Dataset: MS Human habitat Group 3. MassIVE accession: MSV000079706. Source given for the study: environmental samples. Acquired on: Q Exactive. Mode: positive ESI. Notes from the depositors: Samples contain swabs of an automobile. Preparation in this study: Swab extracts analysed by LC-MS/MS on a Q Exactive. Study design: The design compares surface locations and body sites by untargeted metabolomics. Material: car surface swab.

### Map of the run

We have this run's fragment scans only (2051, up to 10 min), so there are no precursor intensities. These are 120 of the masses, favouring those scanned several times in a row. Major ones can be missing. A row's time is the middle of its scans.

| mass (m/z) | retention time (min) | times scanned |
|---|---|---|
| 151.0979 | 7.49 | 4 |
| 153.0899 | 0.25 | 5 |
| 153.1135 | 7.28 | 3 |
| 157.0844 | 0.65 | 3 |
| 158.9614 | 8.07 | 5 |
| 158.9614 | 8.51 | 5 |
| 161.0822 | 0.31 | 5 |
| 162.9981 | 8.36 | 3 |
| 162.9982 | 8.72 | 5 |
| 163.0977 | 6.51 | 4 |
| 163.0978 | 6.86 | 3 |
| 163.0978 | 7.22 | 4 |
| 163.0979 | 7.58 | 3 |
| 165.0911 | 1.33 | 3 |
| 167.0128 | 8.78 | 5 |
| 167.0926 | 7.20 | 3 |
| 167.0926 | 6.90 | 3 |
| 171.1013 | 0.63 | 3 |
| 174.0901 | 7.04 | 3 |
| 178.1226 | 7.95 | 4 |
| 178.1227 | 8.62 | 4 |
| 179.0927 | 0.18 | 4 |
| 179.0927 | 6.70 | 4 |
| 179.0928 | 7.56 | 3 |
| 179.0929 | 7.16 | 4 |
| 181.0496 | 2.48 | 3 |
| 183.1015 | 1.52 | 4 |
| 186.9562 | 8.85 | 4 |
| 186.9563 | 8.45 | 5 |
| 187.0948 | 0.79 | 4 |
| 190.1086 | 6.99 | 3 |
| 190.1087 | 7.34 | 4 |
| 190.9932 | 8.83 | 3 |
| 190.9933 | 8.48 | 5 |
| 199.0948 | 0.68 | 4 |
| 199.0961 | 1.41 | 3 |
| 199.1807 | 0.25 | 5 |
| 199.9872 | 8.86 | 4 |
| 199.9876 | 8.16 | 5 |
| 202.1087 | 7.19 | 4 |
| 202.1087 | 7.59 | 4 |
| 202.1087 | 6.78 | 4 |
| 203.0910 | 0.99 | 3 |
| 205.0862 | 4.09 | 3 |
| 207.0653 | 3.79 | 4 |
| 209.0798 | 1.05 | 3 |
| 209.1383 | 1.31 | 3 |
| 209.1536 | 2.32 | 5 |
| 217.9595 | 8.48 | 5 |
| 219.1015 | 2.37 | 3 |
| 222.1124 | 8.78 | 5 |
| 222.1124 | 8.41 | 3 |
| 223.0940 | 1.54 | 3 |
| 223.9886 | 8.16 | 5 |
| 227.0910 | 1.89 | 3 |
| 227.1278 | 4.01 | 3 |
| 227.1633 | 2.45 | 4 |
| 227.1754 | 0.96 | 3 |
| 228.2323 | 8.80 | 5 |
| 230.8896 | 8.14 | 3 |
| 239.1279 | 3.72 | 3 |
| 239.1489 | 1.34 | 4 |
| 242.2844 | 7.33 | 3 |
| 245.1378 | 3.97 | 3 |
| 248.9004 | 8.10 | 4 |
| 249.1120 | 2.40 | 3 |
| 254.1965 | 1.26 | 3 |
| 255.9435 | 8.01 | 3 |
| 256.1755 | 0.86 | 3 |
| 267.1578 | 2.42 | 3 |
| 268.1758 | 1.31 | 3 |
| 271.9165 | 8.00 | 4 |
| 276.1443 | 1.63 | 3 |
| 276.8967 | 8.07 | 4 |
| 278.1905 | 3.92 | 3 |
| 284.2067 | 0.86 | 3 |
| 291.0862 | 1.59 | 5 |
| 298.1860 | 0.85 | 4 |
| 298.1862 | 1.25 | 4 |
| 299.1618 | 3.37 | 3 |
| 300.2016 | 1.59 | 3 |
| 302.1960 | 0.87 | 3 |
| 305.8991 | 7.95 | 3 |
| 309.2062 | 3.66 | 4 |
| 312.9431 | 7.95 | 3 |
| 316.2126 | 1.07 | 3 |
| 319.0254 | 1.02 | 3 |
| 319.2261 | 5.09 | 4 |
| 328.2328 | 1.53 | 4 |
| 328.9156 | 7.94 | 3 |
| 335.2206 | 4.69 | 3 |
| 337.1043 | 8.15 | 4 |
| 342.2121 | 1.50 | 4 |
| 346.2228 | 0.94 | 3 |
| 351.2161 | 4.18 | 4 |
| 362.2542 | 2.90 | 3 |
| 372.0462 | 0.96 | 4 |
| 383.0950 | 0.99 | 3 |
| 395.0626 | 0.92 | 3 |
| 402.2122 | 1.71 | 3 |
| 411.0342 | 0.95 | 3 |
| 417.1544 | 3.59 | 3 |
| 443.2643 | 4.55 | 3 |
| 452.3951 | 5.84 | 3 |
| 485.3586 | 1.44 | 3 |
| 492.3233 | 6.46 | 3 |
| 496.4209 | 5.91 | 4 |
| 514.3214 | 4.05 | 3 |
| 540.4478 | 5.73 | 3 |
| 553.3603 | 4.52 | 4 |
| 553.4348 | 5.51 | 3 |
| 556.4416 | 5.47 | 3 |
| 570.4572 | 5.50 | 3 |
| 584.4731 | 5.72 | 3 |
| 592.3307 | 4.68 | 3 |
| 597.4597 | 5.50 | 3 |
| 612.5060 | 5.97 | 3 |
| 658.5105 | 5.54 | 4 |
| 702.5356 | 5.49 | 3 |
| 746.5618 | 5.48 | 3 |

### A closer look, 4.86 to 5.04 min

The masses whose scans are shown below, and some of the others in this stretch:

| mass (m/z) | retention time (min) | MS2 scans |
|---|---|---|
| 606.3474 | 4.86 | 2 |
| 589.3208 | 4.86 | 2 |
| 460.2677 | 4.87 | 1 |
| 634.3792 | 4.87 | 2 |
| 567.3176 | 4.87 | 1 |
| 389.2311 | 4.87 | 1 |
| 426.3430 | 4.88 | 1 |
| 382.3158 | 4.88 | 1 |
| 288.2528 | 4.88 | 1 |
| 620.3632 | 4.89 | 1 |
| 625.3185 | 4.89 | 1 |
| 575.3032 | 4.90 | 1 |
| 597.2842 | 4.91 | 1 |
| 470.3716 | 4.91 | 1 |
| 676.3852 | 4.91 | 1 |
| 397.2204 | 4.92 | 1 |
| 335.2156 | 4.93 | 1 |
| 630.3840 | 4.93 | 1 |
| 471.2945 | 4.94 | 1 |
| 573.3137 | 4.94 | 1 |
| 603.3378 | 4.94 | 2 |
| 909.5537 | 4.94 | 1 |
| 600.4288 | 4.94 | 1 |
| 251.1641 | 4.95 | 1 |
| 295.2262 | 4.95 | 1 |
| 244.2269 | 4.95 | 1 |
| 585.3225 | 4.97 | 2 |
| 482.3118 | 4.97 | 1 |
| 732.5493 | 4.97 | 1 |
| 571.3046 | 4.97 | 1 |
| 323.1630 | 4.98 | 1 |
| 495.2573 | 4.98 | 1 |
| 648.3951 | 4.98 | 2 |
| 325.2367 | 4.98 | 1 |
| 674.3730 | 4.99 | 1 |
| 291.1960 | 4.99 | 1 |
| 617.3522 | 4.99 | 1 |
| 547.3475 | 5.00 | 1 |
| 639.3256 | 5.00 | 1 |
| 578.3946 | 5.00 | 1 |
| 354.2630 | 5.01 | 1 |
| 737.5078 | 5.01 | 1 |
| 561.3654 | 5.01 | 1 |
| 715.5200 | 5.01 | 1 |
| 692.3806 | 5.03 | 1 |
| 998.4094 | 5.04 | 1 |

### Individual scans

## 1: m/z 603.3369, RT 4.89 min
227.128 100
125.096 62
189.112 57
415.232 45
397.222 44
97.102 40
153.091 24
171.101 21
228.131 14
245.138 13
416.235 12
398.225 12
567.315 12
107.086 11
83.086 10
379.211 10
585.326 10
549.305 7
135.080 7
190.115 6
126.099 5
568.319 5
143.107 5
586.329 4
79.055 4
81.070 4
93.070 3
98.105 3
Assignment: Best ion formula, uncertain: C30H51O12+.
Fragment ions:
- m/z 79.055 C6H7+
- m/z 83.086 C6H11+
- m/z 97.102 C7H13+
- m/z 107.086 C8H11+
- m/z 125.096 C8H13O+
- m/z 135.080 C9H11O+
- m/z 143.107 C8H15O2+
- m/z 153.091 C9H13O2+
- m/z 171.101 C9H15O3+
- m/z 189.112 C9H17O4+
- m/z 227.128 C12H19O4+
- m/z 245.138 C12H21O5+
- m/z 379.211 C21H31O6+
- m/z 397.222 C21H33O7+
- m/z 415.232 C21H35O8+
- m/z 549.305 C30H45O9+ (3 H2O lost)
- m/z 567.315 C30H47O10+ (2 H2O lost)
- m/z 585.326 C30H49O11+ (H2O lost)

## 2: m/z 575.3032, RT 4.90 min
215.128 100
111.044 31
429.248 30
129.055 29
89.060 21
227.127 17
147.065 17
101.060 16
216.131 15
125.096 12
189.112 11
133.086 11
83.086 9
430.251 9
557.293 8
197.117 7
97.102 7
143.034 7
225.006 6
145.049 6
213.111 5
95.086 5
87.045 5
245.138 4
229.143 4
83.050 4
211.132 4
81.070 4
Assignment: Best ion formula, uncertain: C28H47O12+. Another ion of the same compound would help confirm this.
Fragment ions:
- m/z 81.070 C6H9+
- m/z 83.050 C5H7O+
- m/z 83.086 C6H11+
- m/z 87.045 C4H7O2+
- m/z 89.060 C4H9O2+
- m/z 95.086 C7H11+
- m/z 97.102 C7H13+
- m/z 101.060 C5H9O2+
- m/z 111.044 C6H7O2+
- m/z 125.096 C8H13O+
- m/z 129.055 C6H9O3+
- m/z 143.034 C6H7O4+
- m/z 145.049 C6H9O4+
- m/z 147.065 C6H11O4+
- m/z 189.112 C9H17O4+
- m/z 197.117 C11H17O3+
- m/z 211.132 C12H19O3+
- m/z 213.111 C11H17O4+
- m/z 215.128 C11H19O4+
- m/z 227.127 C12H19O4+
- m/z 229.143 C12H21O4+
- m/z 245.138 C12H21O5+
- m/z 429.248 C22H37O8+

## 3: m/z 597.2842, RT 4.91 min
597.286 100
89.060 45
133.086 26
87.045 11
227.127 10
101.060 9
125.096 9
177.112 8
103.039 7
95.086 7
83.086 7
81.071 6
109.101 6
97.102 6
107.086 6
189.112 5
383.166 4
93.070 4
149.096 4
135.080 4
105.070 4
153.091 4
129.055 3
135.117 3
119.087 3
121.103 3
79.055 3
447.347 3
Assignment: C28H46NaO12+; most likely C28H46O12 as [M+Na]+. No structure assigned. Another ion of the same compound would help confirm this.
Fragment ions:
- m/z 79.055 C6H7+
- m/z 81.071 C6H9+
- m/z 83.086 C6H11+
- m/z 87.045 C4H7O2+
- m/z 89.060 C4H9O2+
- m/z 93.070 C7H9+
- m/z 95.086 C7H11+
- m/z 97.102 C7H13+
- m/z 101.060 C5H9O2+
- m/z 103.039 C4H7O3+
- m/z 105.070 C8H9+
- m/z 107.086 C8H11+
- m/z 109.101 C8H13+
- m/z 125.096 C8H13O+
- m/z 129.055 C6H9O3+
- m/z 135.080 C9H11O+
- m/z 135.117 C10H15+
- m/z 149.096 C10H13O+
- m/z 153.091 C9H13O2+
- m/z 189.112 C9H17O4+
- m/z 227.127 C12H19O4+
- m/z 383.166 C17H28NaO8+
- m/z 597.286 precursor

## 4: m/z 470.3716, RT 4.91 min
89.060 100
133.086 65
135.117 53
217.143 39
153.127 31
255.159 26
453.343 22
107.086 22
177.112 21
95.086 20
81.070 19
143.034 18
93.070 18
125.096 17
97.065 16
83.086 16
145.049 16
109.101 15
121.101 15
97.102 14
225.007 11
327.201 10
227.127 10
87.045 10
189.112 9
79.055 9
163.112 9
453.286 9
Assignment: C23H52NO8+; most likely C23H48O8 as [M+NH4]+. No structure assigned. A better scan would help confirm this.
Ranked candidates for C23H48O8 [M+NH4]+:
- CCCCCCCCCOCCOCCOCCOCCOCCOCCOCCO (0.44)
- something else (0.56)
Fragment ions:
- m/z 79.055 C6H7+
- m/z 81.070 C6H9+
- m/z 83.086 C6H11+
- m/z 87.045 C4H7O2+
- m/z 89.060 C4H9O2+
- m/z 93.070 C7H9+
- m/z 95.086 C7H11+
- m/z 97.065 C6H9O+
- m/z 97.102 C7H13+
- m/z 107.086 C8H11+
- m/z 109.101 C8H13+
- m/z 121.101 C9H13+
- m/z 125.096 C8H13O+
- m/z 135.117 C10H15+
- m/z 143.034 C6H7O4+
- m/z 145.049 C6H9O4+
- m/z 153.127 C10H17O+
- m/z 163.112 C11H15O+
- m/z 189.112 C9H17O4+
- m/z 217.143 C11H21O4+
- m/z 227.127 C12H19O4+
- m/z 255.159 C14H23O4+
- m/z 327.201 C14H31O8+
- m/z 453.343 C23H49O8+ (NH3 lost)

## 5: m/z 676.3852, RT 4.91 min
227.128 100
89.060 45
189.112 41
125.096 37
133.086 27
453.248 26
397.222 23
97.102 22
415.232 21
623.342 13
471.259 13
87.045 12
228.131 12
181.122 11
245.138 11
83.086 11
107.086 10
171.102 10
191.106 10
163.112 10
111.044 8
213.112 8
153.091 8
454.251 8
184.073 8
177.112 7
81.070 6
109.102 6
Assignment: By mass alone: 111.044 C6H7O2+, 109.102 C8H13+, 107.086 C8H11+, 97.102 C7H13+, 89.060 C4H9O2+, 87.045 C4H7O2+, 83.086 C6H11+, 81.070 C6H9+. Often a marker: 89.060 (polyethylene glycol unit); isomers are possible.

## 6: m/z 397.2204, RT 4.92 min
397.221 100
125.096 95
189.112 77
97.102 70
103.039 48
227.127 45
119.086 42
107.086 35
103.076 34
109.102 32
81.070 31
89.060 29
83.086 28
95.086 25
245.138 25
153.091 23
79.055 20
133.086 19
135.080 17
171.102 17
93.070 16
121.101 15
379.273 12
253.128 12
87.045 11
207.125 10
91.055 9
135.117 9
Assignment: By mass alone: 135.117 C10H15+, 121.101 C9H13+, 119.086 C9H11+, 109.102 C8H13+, 107.086 C8H11+, 103.076 C5H11O2+, 103.039 C4H7O3+, 97.102 C7H13+, 95.086 C7H11+, 93.070 C7H9+, 91.055 C7H7+, 89.060 C4H9O2+, 83.086 C6H11+, 81.070 C6H9+, 79.055 C6H7+. Often a marker: 89.060 (polyethylene glycol unit); isomers are possible. Candidate ion formulas, none certain: C21H33O7+, score 0.34.

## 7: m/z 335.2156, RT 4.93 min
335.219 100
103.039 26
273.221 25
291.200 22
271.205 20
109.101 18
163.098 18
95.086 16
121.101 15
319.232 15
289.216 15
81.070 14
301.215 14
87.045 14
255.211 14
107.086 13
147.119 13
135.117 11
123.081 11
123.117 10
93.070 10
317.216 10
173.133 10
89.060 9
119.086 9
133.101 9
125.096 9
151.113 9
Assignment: By mass alone: 173.133 C13H17+, 135.117 C10H15+, 123.117 C9H15+, 121.101 C9H13+, 119.086 C9H11+, 109.101 C8H13+, 107.086 C8H11+, 103.039 C4H7O3+, 95.086 C7H11+, 93.070 C7H9+, 89.060 C4H9O2+, 87.045 C4H7O2+, 81.070 C6H9+. Often a marker: 89.060 (polyethylene glycol unit); isomers are possible.

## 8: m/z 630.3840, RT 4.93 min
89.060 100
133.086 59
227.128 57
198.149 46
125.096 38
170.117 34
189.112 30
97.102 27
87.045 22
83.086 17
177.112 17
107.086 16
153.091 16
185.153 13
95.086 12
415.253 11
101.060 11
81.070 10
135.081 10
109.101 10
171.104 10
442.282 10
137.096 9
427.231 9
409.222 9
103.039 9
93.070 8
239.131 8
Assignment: Best ion formula, uncertain: C32H56NO11+. Another ion of the same compound would help confirm this.
Fragment ions:
- m/z 81.070 C6H9+
- m/z 83.086 C6H11+
- m/z 87.045 C4H7O2+
- m/z 89.060 C4H9O2+
- m/z 93.070 C7H9+
- m/z 95.086 C7H11+
- m/z 97.102 C7H13+
- m/z 101.060 C5H9O2+
- m/z 103.039 C4H7O3+
- m/z 107.086 C8H11+
- m/z 109.101 C8H13+
- m/z 125.096 C8H13O+
- m/z 135.081 C9H11O+
- m/z 137.096 C9H13O+
- m/z 153.091 C9H13O2+
- m/z 170.117 C9H16NO2+
- m/z 171.104 C12H13N+•
- m/z 185.153 C11H21O2+
- m/z 189.112 C9H17O4+
- m/z 198.149 C11H20NO2+
- m/z 227.128 C12H19O4+
- m/z 409.222 C22H33O7+
- m/z 415.253 C18H39O10+
- m/z 427.231 C22H35O8+
- m/z 442.282 C23H40NO7+

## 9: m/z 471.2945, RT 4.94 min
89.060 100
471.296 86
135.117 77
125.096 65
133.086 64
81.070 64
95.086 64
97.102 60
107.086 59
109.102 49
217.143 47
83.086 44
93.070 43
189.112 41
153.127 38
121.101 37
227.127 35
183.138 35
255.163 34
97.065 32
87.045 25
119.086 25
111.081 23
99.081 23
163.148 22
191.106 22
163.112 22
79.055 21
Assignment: Candidate ion formulas, none certain: C25H43O8+, score 0.86. Under C25H43O8+: peaks explained: 227.127 C12H19O4+, 217.143 C11H21O4+, 191.106 C12H15O2+, 189.112 C9H17O4+, 183.138 C11H19O2+, 163.148 C12H19+, 163.112 C11H15O+, 153.127 C10H17O+, 135.117 C10H15+, 125.096 C8H13O+, 121.101 C9H13+, 119.086 C9H11+, 111.081 C7H11O+, 109.102 C8H13+, 107.086 C8H11+, 99.081 C6H11O+, 97.102 C7H13+, 97.065 C6H9O+, 95.086 C7H11+, 93.070 C7H9+, 89.060 C4H9O2+, 87.045 C4H7O2+, 83.086 C6H11+, 81.070 C6H9+, 79.055 C6H7+. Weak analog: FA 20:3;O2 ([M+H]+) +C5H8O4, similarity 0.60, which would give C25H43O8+.

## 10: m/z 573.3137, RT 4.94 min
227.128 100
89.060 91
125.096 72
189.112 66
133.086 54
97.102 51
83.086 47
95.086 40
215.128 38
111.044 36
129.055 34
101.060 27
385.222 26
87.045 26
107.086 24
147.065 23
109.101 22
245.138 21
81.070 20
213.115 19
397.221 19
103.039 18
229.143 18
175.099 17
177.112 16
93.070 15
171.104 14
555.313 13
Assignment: By mass alone: 111.044 C6H7O2+, 109.101 C8H13+, 107.086 C8H11+, 103.039 C4H7O3+, 101.060 C5H9O2+, 97.102 C7H13+, 95.086 C7H11+, 93.070 C7H9+, 89.060 C4H9O2+, 87.045 C4H7O2+, 83.086 C6H11+, 81.070 C6H9+. Often a marker: 89.060 (polyethylene glycol unit); isomers are possible. Candidate ion formulas, none certain: C26H45N4O10+, score 0.11.

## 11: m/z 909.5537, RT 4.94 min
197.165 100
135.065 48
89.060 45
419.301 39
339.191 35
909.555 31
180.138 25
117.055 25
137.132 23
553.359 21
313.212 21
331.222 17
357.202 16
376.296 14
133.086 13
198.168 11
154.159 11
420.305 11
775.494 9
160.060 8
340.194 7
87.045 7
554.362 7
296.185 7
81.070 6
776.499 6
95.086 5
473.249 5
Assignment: Best ion formula, uncertain: C56H77O10+. Another ion of the same compound would help confirm this. Much of the strong signal is not assigned to this ion.

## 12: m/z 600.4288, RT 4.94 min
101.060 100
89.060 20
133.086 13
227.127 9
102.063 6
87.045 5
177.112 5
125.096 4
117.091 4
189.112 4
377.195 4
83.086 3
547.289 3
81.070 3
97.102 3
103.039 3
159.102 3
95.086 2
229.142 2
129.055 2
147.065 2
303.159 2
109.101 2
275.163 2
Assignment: C29H62NO11+; most likely C29H58O11 as [M+NH4]+. No structure assigned.
Fragment ions:
- m/z 87.045 C4H7O2+
- m/z 89.060 C4H9O2+
- m/z 101.060 C5H9O2+
- m/z 117.091 C6H13O2+
- m/z 125.096 C8H13O+
- m/z 227.127 C12H19O4+

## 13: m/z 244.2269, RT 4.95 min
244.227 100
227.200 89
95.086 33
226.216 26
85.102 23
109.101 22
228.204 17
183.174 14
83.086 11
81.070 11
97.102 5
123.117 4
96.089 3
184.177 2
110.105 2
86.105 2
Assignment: [M+H]+ of C14H29NO2; a weak lead is N-lauroylethanolamine, CCCCCCCCCCCC(=O)NCCO or something close to it. Likely class: Organonitrogen compounds.
Fragment ions:
- m/z 81.070 C6H9+
- m/z 83.086 C6H11+
- m/z 85.102 C6H13+
- m/z 95.086 C7H11+
- m/z 97.102 C7H13+
- m/z 109.101 C8H13+
- m/z 123.117 C9H15+
- m/z 183.174 C12H23O+ (C2H7NO lost)
- m/z 226.216 C14H28NO+ (H2O lost)
- m/z 227.200 C14H27O2+ (NH3 lost)
- m/z 244.227 precursor

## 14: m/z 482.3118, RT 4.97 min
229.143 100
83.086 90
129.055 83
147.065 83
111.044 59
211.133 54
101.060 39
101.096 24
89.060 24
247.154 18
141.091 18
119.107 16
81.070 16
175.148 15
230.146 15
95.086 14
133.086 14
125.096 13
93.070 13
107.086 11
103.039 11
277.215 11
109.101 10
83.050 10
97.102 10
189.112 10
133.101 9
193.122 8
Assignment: Best ion formula, uncertain: C26H44NO7+.
Fragment ions:
- m/z 81.070 C6H9+
- m/z 83.050 C5H7O+
- m/z 83.086 C6H11+
- m/z 93.070 C7H9+
- m/z 95.086 C7H11+
- m/z 97.102 C7H13+
- m/z 101.060 C5H9O2+
- m/z 101.096 C6H13O+
- m/z 103.039 C4H7O3+
- m/z 107.086 C8H11+
- m/z 109.101 C8H13+
- m/z 111.044 C6H7O2+
- m/z 119.107 C6H15O2+
- m/z 125.096 C8H13O+
- m/z 129.055 C6H9O3+
- m/z 141.091 C8H13O2+
- m/z 147.065 C6H11O4+
- m/z 175.148 C13H19+
- m/z 189.112 C9H17O4+
- m/z 193.122 C12H17O2+
- m/z 211.133 C12H19O3+
- m/z 229.143 C12H21O4+
- m/z 247.154 C12H23O5+
- m/z 277.215 C18H29O2+

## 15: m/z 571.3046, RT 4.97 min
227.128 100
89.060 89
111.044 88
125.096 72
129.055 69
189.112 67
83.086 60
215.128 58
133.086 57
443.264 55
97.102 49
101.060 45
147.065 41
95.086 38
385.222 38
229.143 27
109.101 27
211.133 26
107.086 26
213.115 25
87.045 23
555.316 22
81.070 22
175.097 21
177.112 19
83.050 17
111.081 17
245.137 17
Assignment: By mass alone: 111.081 C7H11O+, 111.044 C6H7O2+, 109.101 C8H13+, 107.086 C8H11+, 101.060 C5H9O2+, 97.102 C7H13+, 95.086 C7H11+, 89.060 C4H9O2+, 87.045 C4H7O2+, 83.086 C6H11+, 83.050 C5H7O+, 81.070 C6H9+. Often a marker: 89.060 (polyethylene glycol unit); isomers are possible. Candidate ion formulas, none certain: C28H47N2O8S+, score 0.17.

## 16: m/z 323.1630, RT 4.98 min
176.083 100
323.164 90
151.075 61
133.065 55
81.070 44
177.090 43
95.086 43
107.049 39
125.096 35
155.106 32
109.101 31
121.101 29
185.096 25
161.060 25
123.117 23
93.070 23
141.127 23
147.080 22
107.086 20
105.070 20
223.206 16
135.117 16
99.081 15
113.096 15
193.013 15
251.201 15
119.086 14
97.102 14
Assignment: Candidate ion formulas, none certain: C21H23O3+, score 0.60. Under C21H23O3+: assigned ions: 185.096 C13H13O+, 177.090 C11H13O2+, 161.060 C10H9O2+, 155.106 C9H15O2+, 151.075 C9H11O2+, 147.080 C10H11O+, 141.127 C9H17O+, 135.117 C10H15+, 133.065 C9H9O+, 125.096 C8H13O+, 123.117 C9H15+, 121.101 C9H13+, 119.086 C9H11+, 113.096 C7H13O+, 109.101 C8H13+, 107.086 C8H11+, 107.049 C7H7O+, 105.070 C8H9+, 99.081 C6H11O+, 97.102 C7H13+, 95.086 C7H11+, 93.070 C7H9+, 81.070 C6H9+.

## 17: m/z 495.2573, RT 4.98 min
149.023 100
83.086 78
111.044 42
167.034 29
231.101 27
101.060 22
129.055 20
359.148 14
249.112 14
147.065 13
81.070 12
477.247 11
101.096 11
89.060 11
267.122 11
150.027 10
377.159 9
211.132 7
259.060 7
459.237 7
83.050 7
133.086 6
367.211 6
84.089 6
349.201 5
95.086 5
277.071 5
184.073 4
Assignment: C26H39O9+; most likely C26H38O9 as [M+H]+. No structure assigned.
Ranked candidates for C26H38O9 [M+H]+:
- O=C(O)CCCCC(=O)OCCCCCCOC(=O)c1ccc(C(=O)OCCCCCCO)cc1 (0.14)
- something else (0.86)
Fragment ions:
- m/z 81.070 C6H9+
- m/z 83.050 C5H7O+
- m/z 83.086 C6H11+
- m/z 89.060 C4H9O2+
- m/z 95.086 C7H11+
- m/z 101.060 C5H9O2+
- m/z 101.096 C6H13O+
- m/z 111.044 C6H7O2+
- m/z 129.055 C6H9O3+
- m/z 147.065 C6H11O4+
- m/z 149.023 C8H5O3+
- m/z 167.034 C8H7O4+
- m/z 211.132 C12H19O3+
- m/z 231.101 C14H15O3+
- m/z 249.112 C14H17O4+
- m/z 259.060 C14H11O5+
- m/z 267.122 C14H19O5+
- m/z 277.071 C14H13O6+
- m/z 349.201 C20H29O5+
- m/z 367.211 C20H31O6+
- m/z 377.159 C20H25O7+
- m/z 459.237 C26H35O7+ (2 H2O lost)
- m/z 477.247 C26H37O8+ (H2O lost)

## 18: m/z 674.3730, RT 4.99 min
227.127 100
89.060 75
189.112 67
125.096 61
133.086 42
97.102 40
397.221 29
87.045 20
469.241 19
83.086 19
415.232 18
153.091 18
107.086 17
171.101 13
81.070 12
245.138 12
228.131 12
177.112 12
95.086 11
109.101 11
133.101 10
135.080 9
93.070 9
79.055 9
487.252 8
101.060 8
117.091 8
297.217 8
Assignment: By mass alone: 109.101 C8H13+, 107.086 C8H11+, 101.060 C5H9O2+, 97.102 C7H13+, 95.086 C7H11+, 93.070 C7H9+, 89.060 C4H9O2+, 87.045 C4H7O2+, 83.086 C6H11+, 81.070 C6H9+, 79.055 C6H7+. Often a marker: 89.060 (polyethylene glycol unit); isomers are possible.

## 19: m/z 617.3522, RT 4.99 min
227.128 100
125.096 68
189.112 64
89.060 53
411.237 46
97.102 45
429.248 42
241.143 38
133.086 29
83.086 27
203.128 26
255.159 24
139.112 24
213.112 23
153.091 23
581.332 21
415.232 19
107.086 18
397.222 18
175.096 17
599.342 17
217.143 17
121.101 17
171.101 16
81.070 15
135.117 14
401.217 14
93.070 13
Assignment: Best ion formula, uncertain: C31H53O12+.
Fragment ions:
- m/z 81.070 C6H9+
- m/z 83.086 C6H11+
- m/z 89.060 C4H9O2+
- m/z 93.070 C7H9+
- m/z 97.102 C7H13+
- m/z 107.086 C8H11+
- m/z 121.101 C9H13+
- m/z 125.096 C8H13O+
- m/z 135.117 C10H15+
- m/z 139.112 C9H15O+
- m/z 153.091 C9H13O2+
- m/z 171.101 C9H15O3+
- m/z 175.096 C8H15O4+
- m/z 189.112 C9H17O4+
- m/z 203.128 C10H19O4+
- m/z 213.112 C11H17O4+
- m/z 217.143 C11H21O4+
- m/z 227.128 C12H19O4+
- m/z 241.143 C13H21O4+
- m/z 255.159 C14H23O4+
- m/z 397.222 C21H33O7+
- m/z 401.217 C20H33O8+
- m/z 411.237 C22H35O7+
- m/z 415.232 C21H35O8+
- m/z 429.248 C22H37O8+
- m/z 581.332 C31H49O10+ (2 H2O lost)
- m/z 599.342 C31H51O11+ (H2O lost)

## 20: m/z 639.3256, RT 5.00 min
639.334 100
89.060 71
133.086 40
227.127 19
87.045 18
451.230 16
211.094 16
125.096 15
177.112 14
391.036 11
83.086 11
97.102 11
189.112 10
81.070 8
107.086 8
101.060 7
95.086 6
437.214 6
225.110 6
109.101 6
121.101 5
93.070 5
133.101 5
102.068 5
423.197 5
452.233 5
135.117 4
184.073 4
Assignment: By mass alone: 135.117 C10H15+, 121.101 C9H13+, 109.101 C8H13+, 107.086 C8H11+, 101.060 C5H9O2+, 97.102 C7H13+, 95.086 C7H11+, 93.070 C7H9+, 89.060 C4H9O2+, 87.045 C4H7O2+, 83.086 C6H11+, 81.070 C6H9+. Often a marker: 89.060 (polyethylene glycol unit); isomers are possible.

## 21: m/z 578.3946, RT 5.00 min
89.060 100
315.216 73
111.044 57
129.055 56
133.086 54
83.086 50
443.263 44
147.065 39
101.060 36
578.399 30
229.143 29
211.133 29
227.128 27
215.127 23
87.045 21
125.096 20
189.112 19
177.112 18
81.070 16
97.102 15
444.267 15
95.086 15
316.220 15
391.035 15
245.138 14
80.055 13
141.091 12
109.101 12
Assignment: By mass alone: 111.044 C6H7O2+, 109.101 C8H13+, 101.060 C5H9O2+, 97.102 C7H13+, 95.086 C7H11+, 89.060 C4H9O2+, 87.045 C4H7O2+, 83.086 C6H11+, 81.070 C6H9+. Often a marker: 89.060 (polyethylene glycol unit); isomers are possible.

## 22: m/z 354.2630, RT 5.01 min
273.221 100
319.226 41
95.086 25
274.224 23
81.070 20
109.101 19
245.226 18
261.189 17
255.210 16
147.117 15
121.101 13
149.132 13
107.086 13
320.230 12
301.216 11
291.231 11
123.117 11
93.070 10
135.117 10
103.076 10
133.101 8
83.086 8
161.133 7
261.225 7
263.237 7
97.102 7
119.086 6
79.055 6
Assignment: [M+NH4]+ of C20H32O4; a weak lead is Dihydroagathic acid, C=C1CCC2C(C)(C(=O)O)CCCC2(C)C1CCC(C)CC(=O)O or something close to it.
Ranked candidates for C20H32O4 [M+NH4]+:
- Dihydroagathic acid, C=C1CCC2C(C)(C(=O)O)CCCC2(C)C1CCC(C)CC(=O)O (0.20)
- 3,6-dicyclohexylcyclohexane-1,2-dicarboxylic acid, O=C(O)C1C(C2CCCCC2)CCC(C2CCCCC2)C1C(=O)O (0.05)
- something else (0.75)
Fragment ions:
- m/z 79.055 C6H7+
- m/z 81.070 C6H9+
- m/z 83.086 C6H11+
- m/z 93.070 C7H9+
- m/z 95.086 C7H11+
- m/z 97.102 C7H13+
- m/z 103.076 C5H11O2+
- m/z 107.086 C8H11+
- m/z 109.101 C8H13+
- m/z 119.086 C9H11+
- m/z 121.101 C9H13+
- m/z 123.117 C9H15+
- m/z 135.117 C10H15+
- m/z 147.117 C11H15+
- m/z 149.132 C11H17+
- m/z 161.133 C12H17+
- m/z 245.226 C18H29+
- m/z 255.210 C19H27+
- m/z 263.237 C18H31O+ (C2H5NO3 lost)
- m/z 273.221 C19H29O+
- m/z 291.231 C19H31O2+ (CH5NO2 lost)
- m/z 301.216 C20H29O2+ (2 H2O + NH3 lost)
- m/z 319.226 C20H31O3+ (H2O + NH3 lost)

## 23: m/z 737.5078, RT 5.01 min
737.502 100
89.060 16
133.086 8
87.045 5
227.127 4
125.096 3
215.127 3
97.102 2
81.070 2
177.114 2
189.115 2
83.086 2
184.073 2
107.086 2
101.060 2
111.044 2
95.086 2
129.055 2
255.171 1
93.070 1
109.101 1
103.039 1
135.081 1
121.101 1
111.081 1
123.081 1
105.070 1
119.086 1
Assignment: By mass alone: 135.081 C9H11O+, 129.055 C6H9O3+, 121.101 C9H13+, 119.086 C9H11+, 111.081 C7H11O+, 111.044 C6H7O2+, 109.101 C8H13+, 107.086 C8H11+, 105.070 C8H9+, 103.039 C4H7O3+, 101.060 C5H9O2+, 97.102 C7H13+, 95.086 C7H11+, 93.070 C7H9+, 89.060 C4H9O2+, 87.045 C4H7O2+, 83.086 C6H11+, 81.070 C6H9+. Often a marker: 89.060 (polyethylene glycol unit); isomers are possible.

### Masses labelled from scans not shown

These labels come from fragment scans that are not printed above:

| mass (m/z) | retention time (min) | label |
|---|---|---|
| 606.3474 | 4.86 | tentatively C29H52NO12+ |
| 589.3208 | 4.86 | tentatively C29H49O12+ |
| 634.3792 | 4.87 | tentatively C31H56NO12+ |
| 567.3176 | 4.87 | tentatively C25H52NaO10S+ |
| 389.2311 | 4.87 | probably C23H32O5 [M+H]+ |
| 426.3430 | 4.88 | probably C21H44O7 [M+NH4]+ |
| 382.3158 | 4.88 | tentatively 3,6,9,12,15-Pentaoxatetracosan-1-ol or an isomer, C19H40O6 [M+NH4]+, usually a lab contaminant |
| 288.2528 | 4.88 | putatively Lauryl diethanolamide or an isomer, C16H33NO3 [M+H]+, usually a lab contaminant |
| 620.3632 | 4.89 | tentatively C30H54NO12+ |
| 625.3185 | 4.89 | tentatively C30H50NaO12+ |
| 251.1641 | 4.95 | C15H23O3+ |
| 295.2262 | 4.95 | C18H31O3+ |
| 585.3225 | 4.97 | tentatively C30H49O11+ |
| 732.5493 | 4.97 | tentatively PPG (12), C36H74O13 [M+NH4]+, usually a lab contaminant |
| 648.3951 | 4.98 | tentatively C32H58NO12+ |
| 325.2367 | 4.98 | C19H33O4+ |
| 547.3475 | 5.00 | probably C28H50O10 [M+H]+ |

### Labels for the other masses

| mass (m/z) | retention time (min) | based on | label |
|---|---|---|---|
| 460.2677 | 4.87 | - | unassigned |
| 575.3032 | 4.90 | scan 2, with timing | probably [M+H]+ of the molecule that gives 597.2842 (C28H46O12) |
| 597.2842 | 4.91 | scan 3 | probably C28H46O12 [M+Na]+ |
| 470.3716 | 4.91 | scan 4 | probably C23H48O8 [M+NH4]+ |
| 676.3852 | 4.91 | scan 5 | unassigned |
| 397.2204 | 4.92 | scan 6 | unassigned |
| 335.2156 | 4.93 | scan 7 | unassigned |
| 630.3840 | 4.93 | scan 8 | tentatively C32H56NO11+ |
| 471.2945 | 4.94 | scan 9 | unassigned |
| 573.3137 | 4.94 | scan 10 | unassigned |
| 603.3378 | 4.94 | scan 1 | tentatively C30H51O12+ |
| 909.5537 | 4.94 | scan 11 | tentatively C56H77O10+ (the spectrum may be mixed) |
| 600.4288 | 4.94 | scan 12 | probably C29H58O11 [M+NH4]+ |
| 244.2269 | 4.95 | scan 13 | tentatively N-lauroylethanolamine or an isomer, C14H29NO2 [M+H]+ |
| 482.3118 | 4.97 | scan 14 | tentatively C26H44NO7+ |
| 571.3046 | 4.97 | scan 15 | unassigned |
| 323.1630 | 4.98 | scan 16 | unassigned |
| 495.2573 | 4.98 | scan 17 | probably C26H38O9 [M+H]+ |
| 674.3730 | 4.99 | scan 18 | unassigned |
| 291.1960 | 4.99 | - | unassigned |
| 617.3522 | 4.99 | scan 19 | tentatively C31H53O12+ |
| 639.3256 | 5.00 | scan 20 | unassigned |
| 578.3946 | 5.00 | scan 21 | unassigned |
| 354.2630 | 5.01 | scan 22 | tentatively Dihydroagathic acid or an isomer, C20H32O4 [M+NH4]+ |
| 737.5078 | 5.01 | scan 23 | unassigned |
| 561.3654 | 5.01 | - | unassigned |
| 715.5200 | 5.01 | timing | probably [M+H]+ of the molecule that gives 732.5493 (tentatively PPG (12)), usually a lab contaminant |
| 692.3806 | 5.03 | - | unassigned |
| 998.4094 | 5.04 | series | probably an ethoxylated polymer, in a series with steps of C2H4O |

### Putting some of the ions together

- At 4.91 min, 2 masses probably come from one molecule, C28H46O12: 597.2842 [M+Na]+ and 575.3032 [M+H]+.
- At 4.97 min, 2 masses probably come from one molecule, tentatively PPG (12) (C36H74O13), usually a lab contaminant: 732.5493 [M+NH4]+ and 715.5200 [M+H]+.